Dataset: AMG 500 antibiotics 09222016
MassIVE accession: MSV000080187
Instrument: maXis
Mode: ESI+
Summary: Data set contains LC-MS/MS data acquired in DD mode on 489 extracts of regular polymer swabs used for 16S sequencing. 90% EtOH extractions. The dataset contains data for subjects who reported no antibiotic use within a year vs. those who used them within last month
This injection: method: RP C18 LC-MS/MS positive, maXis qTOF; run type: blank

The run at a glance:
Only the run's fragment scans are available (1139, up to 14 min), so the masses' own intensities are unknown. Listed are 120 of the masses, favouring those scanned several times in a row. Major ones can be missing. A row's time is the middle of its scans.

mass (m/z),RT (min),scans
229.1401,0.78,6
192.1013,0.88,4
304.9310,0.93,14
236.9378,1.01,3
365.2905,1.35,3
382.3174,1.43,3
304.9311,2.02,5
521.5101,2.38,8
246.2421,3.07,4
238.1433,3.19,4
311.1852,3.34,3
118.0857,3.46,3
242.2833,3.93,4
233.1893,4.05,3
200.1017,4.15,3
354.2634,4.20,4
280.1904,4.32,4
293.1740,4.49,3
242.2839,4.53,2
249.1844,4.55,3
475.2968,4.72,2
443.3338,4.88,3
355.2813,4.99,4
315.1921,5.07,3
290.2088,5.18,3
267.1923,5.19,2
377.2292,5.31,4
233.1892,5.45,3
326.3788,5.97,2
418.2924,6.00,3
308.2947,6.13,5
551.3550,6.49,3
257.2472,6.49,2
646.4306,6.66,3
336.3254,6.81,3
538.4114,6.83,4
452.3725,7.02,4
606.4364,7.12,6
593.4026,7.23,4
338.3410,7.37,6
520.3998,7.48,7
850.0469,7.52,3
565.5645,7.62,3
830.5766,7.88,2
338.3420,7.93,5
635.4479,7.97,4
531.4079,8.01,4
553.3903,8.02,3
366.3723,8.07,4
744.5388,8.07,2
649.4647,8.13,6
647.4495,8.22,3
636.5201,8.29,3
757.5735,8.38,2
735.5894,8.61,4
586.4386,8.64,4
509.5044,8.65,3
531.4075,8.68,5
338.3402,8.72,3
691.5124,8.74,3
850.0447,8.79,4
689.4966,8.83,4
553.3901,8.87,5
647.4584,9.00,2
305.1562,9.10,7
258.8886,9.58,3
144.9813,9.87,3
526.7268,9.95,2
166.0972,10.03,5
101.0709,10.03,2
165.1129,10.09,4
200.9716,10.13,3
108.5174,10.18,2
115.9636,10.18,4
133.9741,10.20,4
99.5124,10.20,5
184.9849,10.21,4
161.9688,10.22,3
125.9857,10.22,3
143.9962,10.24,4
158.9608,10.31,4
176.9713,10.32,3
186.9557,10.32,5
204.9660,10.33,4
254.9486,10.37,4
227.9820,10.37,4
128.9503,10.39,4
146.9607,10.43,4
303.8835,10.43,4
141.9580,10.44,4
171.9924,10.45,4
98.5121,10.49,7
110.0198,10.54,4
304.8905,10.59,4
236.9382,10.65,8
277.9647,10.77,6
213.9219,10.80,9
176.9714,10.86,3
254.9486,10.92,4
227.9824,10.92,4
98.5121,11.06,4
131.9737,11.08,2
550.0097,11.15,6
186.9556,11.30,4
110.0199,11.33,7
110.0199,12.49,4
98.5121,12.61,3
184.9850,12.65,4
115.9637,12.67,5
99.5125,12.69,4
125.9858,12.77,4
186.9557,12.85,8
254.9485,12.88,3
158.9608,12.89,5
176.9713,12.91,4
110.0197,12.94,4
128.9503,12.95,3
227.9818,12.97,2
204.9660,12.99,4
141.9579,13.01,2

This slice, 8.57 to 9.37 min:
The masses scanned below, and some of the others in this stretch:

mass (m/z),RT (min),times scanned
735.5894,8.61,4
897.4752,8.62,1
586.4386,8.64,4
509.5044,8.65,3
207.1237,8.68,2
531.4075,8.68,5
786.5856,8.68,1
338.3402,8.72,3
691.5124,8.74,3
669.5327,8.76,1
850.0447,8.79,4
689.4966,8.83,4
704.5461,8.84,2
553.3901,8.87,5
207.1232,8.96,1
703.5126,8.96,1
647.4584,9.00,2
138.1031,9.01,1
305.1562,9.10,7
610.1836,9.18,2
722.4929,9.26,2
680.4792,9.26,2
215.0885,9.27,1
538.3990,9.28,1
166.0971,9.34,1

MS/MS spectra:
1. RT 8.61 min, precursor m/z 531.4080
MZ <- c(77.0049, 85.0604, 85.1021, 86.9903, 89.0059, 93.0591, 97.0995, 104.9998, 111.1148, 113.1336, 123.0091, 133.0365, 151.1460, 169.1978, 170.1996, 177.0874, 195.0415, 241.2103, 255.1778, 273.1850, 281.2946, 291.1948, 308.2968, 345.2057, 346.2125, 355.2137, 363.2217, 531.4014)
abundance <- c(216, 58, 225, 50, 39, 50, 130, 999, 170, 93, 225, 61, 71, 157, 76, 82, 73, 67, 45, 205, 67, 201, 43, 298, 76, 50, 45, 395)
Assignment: Composition C30H59O5S+; not identified further. A better scan would help confirm this. (p = 0.92).
Possible structures for C30H58O5S [M+H]+ (probability): Didodecyl 3,3'-sulphinylbispropionate, CCCCCCCCCCCCOC(=O)CC[S+]([O-])CCC(=O)OCCCCCCCCCCCC (0.16); CCCCCCCCCCCCOC(=O)CCSCCC(=O)OCCCCCCC(O)CCCCC (0.06); something else (0.78)
Peaks: 77.0049 C2H5OS+; 85.1021 C6H13+; 86.9903 C3H3OS+; 104.9998 C3H5O2S+; 255.1778 C15H27OS+; 273.1850 C18H25O2+; 291.1948 C18H27O3+; 363.2217 C18H35O5S+; 531.4014 precursor

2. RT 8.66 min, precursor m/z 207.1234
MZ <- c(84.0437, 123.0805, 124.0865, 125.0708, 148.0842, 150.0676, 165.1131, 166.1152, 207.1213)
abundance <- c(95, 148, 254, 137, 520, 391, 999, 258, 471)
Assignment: Ion formula probably C10H15N4O+. A better scan would help confirm this. (p = 0.76).
Peaks: 84.0437 C4H6NO+; 123.0805 C8H11O+ (C2H4N4 lost); 124.0865 C6H10N3+ (C4H5NO lost); 125.0708 C6H9N2O+ (C4H6N2 lost); 165.1131 C8H13N4+ (C2H2O lost)

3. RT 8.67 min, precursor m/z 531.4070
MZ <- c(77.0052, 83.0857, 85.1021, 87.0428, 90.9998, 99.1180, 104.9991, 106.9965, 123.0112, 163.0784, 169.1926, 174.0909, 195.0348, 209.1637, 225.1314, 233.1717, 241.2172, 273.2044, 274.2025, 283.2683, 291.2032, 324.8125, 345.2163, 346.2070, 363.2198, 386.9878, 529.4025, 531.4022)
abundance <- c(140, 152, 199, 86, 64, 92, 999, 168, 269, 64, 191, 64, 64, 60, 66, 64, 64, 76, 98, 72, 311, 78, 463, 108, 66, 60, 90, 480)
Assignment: Composition C30H59O5S+; not identified further.

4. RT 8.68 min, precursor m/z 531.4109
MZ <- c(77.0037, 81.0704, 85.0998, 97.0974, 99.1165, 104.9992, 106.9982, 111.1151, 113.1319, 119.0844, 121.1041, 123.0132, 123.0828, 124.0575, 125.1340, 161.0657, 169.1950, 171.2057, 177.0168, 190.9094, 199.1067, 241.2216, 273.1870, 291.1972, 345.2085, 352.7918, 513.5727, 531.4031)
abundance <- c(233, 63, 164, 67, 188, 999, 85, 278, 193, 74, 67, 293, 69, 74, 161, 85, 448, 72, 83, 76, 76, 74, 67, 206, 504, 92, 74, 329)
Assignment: Ion formula probably C30H59O5S+. A better scan would help confirm this.

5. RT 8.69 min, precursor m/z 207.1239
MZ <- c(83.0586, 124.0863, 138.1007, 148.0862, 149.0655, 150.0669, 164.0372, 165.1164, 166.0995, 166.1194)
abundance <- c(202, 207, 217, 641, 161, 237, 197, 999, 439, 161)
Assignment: No formula scored well. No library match.

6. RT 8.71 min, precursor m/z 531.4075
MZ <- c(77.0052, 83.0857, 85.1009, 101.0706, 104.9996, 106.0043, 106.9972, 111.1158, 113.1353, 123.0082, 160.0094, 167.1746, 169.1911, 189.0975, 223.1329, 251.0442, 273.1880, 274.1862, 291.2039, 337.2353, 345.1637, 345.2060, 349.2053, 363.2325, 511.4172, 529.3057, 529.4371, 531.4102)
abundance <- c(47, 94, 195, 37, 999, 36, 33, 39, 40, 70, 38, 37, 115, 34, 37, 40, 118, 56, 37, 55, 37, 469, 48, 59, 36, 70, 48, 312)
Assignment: Ion C30H59O5S+, likely [M+H]+ of C30H58O5S; structure open. (p = 0.95). Class: Carboxylic acids and derivatives.
Possible structures for C30H58O5S [M+H]+ (probability): Didodecyl 3,3'-sulphinylbispropionate, CCCCCCCCCCCCOC(=O)CC[S+]([O-])CCC(=O)OCCCCCCCCCCCC (0.21); CCCCCCCCCCCCOC(=O)CCSCCC(=O)OCCCCCCC(O)CCCCC (0.12); something else (0.67)
Peaks: 77.0052 C2H5OS+; 83.0857 C6H11+; 85.1009 C6H13+; 104.9996 C3H5O2S+; 273.1880 C15H29O2S+; 349.2053 C17H33O5S+; 531.4102 precursor

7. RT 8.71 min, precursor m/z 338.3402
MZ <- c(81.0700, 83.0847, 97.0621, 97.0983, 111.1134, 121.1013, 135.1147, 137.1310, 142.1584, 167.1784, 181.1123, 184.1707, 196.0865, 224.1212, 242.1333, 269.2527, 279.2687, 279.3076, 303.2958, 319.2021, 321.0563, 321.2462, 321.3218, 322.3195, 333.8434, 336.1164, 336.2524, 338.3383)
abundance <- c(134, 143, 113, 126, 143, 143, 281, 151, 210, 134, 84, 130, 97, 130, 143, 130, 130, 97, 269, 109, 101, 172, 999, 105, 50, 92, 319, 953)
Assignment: No formula scored well. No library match.

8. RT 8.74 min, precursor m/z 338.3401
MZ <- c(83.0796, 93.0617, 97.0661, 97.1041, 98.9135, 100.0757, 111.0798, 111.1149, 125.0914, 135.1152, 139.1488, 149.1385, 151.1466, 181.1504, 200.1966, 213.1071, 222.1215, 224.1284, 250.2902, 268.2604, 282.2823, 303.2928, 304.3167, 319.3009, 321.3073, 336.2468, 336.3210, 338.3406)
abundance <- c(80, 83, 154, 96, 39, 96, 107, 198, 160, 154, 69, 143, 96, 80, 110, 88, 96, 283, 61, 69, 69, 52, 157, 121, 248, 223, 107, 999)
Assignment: Ion formula probably C22H44NO+. A better scan would help confirm this. Some main peaks are unassigned, so the spectrum may be mixed.

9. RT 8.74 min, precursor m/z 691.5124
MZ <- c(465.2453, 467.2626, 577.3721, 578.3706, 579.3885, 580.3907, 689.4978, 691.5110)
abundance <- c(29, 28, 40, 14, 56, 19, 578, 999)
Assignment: Candidate ion formulas, none certain: C41H71O8+ 0.43. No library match.

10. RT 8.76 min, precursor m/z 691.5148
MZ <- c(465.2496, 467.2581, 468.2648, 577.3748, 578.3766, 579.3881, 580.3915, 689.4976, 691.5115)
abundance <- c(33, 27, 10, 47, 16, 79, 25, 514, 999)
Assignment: Candidate ion formulas, none certain: C41H71O8+ 0.63. The first would be C41H70O8 as [M+H]+. Assuming C41H71O8+: assigned product ions: 579.3881 C33H55O8+, 577.3748 C33H53O8+, 465.2496 C25H37O8+. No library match.

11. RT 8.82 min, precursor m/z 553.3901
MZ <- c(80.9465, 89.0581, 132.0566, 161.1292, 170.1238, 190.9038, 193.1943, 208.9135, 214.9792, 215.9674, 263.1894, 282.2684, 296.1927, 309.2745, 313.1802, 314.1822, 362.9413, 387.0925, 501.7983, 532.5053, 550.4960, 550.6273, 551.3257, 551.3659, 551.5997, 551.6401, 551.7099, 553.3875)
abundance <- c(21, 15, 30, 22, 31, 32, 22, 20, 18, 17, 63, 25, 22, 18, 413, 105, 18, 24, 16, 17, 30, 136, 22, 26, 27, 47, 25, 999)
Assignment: Ion formula probably C30H58NaO5S+. A better scan would help confirm this. (p = 0.66).
Possible structures for C30H58O5S [M+Na]+ (probability): Didodecyl 3,3'-sulphinylbispropionate, CCCCCCCCCCCCOC(=O)CC[S+]([O-])CCC(=O)OCCCCCCCCCCCC (0.24); something else (0.76)
Peaks: 193.1943 C14H25+; 309.2745 C18H38NaO2+; 313.1802 C15H30NaO3S+; 553.3875 precursor

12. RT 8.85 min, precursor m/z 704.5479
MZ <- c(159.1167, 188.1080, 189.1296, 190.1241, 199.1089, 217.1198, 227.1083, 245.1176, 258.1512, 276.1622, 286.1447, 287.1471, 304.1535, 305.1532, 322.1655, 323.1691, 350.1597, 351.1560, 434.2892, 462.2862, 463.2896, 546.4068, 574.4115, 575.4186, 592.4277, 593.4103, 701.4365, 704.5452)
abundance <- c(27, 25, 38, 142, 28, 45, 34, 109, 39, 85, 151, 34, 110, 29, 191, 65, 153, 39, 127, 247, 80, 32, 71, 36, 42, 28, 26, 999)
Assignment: No formula scored well. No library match.

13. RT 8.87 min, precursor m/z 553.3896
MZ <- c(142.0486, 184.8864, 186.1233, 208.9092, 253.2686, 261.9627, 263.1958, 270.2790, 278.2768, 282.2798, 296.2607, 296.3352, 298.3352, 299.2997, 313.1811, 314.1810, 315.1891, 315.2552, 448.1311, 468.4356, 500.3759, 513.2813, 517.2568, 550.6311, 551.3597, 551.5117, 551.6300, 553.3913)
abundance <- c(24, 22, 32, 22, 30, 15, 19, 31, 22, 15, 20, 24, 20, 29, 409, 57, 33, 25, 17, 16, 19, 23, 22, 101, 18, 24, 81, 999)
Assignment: [M+Na]+ of C30H58O5S; a weak lead is CCCCCCCCCCCCOC(=O)CCSCCC(=O)OCCCCCCC(O)CCCCC or something close to it. This ion alone may not settle the call. (p = 0.69)

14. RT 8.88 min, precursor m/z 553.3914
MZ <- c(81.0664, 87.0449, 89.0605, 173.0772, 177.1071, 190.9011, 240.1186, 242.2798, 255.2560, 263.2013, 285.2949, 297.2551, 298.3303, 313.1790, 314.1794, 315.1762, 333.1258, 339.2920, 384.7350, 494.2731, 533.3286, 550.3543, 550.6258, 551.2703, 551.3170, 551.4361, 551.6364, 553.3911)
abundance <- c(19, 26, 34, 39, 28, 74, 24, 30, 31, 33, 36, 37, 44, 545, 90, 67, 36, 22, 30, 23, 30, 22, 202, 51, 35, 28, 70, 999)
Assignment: [M+Na]+ of C30H58O5S; a weak lead is CCCCCCCCCCCCOC(=O)CCSCCC(=O)OCCCCCCC(O)CCCCC or something close to it. This ion alone may not settle the call. (p = 0.66).
Peaks: 87.0449 C4H7O2+; 173.0772 C6H14NaO4+; 263.2013 C17H27O2+; 313.1790 C15H30NaO3S+; 553.3911 precursor

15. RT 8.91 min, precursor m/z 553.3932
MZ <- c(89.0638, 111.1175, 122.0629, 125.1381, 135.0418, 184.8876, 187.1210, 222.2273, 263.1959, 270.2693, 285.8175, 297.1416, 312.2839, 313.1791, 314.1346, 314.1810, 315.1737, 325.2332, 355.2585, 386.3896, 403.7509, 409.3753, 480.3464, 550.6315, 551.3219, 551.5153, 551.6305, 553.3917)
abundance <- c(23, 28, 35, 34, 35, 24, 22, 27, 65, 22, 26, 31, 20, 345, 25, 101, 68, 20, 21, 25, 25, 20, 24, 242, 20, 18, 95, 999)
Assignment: Ion formula probably C30H58NaO5S+. This ion alone may not settle the call.

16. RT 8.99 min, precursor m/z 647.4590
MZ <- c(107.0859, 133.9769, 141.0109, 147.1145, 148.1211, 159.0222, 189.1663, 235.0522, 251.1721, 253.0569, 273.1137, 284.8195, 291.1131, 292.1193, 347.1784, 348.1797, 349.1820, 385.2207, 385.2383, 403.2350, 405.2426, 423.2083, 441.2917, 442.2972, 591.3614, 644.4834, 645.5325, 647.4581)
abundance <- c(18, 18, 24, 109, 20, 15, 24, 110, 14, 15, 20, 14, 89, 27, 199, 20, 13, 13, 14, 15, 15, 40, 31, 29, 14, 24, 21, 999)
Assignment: Tentatively Irgafos 168, CC(C)(C)c1ccc(OP(Oc2ccc(C(C)(C)C)cc2C(C)(C)C)Oc2ccc(C(C)(C)C)cc2C(C)(C)C)c(C(C)(C)C)c1 (C42H63O3P, [M+H]+). (p = 0.65). Class: Benzene and substituted derivatives.
Possible structures for C42H63O3P [M+H]+ (probability): Irgafos 168, CC(C)(C)c1ccc(OP(Oc2ccc(C(C)(C)C)cc2C(C)(C)C)Oc2ccc(C(C)(C)C)cc2C(C)(C)C)c(C(C)(C)C)c1 (0.65); tris[2-tert-butyl-4-(2-methylpropyl)phenyl] phosphite, CC(C)Cc1ccc(OP(Oc2ccc(CC(C)C)cc2C(C)(C)C)Oc2ccc(CC(C)C)cc2C(C)(C)C)c(C(C)(C)C)c1 (0.03); something else (0.32)
Peaks: 107.0859 C8H11+; 235.0522 C12H12O3P+; 291.1131 C16H20O3P+; 423.2083 C26H32O3P+; 647.4581 precursor

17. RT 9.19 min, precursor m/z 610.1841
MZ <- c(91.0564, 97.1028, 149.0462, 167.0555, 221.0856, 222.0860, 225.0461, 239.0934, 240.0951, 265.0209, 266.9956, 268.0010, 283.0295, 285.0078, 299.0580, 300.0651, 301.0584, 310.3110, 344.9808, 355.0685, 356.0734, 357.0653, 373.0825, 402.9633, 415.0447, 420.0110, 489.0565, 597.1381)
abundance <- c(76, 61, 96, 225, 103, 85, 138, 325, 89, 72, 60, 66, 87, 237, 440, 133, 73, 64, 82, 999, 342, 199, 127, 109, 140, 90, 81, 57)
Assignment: Likely siloxane background ion. (p = 0.95)

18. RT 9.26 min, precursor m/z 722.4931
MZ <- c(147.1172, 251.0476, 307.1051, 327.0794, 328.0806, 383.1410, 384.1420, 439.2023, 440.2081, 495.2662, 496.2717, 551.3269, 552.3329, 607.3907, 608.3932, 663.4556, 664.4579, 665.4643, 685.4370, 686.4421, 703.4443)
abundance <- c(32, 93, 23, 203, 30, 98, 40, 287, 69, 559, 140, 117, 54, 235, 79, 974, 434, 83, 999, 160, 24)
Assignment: Ion formula probably C44H69NO5P+. (p = 0.58).
Peaks: 439.2023 C26H32O4P+; 495.2662 C30H40O4P+; 551.3269 C34H48O4P+; 607.3907 C38H56O4P+; 663.4556 C42H64O4P+ (C2H5NO lost)

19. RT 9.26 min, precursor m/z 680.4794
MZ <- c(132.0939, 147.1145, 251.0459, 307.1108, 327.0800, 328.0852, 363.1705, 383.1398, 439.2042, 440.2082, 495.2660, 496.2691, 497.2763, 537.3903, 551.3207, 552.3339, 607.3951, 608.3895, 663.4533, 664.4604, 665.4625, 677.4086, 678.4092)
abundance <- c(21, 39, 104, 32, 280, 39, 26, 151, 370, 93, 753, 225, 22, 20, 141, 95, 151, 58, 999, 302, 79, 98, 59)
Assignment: Tentatively Tris(2,4-di-tert-butylphenyl)phosphate, CC(C)(C)c1ccc(OP(=O)(Oc2ccc(C(C)(C)C)cc2C(C)(C)C)Oc2ccc(C(C)(C)C)cc2C(C)(C)C)c(C(C)(C)C)c1 (C42H63O4P, [M+NH4]+). (p = 0.51). Class: Organic phosphoric acids and derivatives.
Possible structures for C42H63O4P [M+NH4]+ (probability): Tris(2,4-di-tert-butylphenyl)phosphate, CC(C)(C)c1ccc(OP(=O)(Oc2ccc(C(C)(C)C)cc2C(C)(C)C)Oc2ccc(C(C)(C)C)cc2C(C)(C)C)c(C(C)(C)C)c1 (0.51); something else (0.49)
Peaks: 251.0459 C12H12O4P+; 383.1398 C22H24O4P+; 439.2042 C26H32O4P+; 495.2660 C30H40O4P+; 608.3895 C37H55NO4P+ (C5H12 lost); 663.4533 C42H64O4P+ (NH3 lost); 664.4604 C42H65O4P+•

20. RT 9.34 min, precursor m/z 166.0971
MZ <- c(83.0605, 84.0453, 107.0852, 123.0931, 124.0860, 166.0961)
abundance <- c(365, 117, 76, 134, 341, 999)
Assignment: Ion C8H12N3O+, likely [M+H]+ of C8H11N3O; structure open. (p = 0.93).
Possible structures for C8H11N3O [M+H]+ (probability): 4-(1-methylpyrazol-3-yl)pyrrolidin-2-one, Cn1ccc(C2CNC(=O)C2)n1 (0.14); something else (0.86)
Peaks: 83.0605 C4H7N2+ (C4H5NO lost); 84.0453 C4H6NO+ (C4H6N2 lost); 124.0860 C6H10N3+ (C2H2O lost); 166.0961 precursor

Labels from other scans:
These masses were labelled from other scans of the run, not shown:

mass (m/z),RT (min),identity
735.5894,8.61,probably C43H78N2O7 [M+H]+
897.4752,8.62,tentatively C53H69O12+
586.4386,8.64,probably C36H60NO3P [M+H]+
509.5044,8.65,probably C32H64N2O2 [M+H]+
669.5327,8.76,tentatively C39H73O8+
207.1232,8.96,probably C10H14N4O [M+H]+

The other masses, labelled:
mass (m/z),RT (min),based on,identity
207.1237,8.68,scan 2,tentatively C10H15N4O+
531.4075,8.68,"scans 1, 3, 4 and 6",probably C30H58O5S [M+H]+
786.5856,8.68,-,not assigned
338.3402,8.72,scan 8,tentatively C22H44NO+ (the spectrum may be mixed)
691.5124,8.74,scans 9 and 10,not assigned
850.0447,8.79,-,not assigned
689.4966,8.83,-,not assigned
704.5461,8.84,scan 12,not assigned
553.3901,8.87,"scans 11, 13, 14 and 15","tentatively CCCCCCCCCCCCOC(=O)CCSCCC(=O)OCCCCCCC(O)CCCCC or an isomer, C30H58O5S [M+Na]+, usually a lab contaminant"
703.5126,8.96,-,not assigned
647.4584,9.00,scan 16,"tentatively Irgafos 168, C42H63O3P [M+H]+, usually a lab contaminant"
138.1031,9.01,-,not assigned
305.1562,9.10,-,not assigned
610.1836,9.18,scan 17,probably a siloxane background ion
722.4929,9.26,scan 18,tentatively C44H69NO5P+
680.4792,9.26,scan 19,"tentatively Tris(2,4-di-tert-butylphenyl)phosphate, C42H63O4P [M+NH4]+, usually a lab contaminant"
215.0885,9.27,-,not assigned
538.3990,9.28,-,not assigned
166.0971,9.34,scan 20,probably C8H11N3O [M+H]+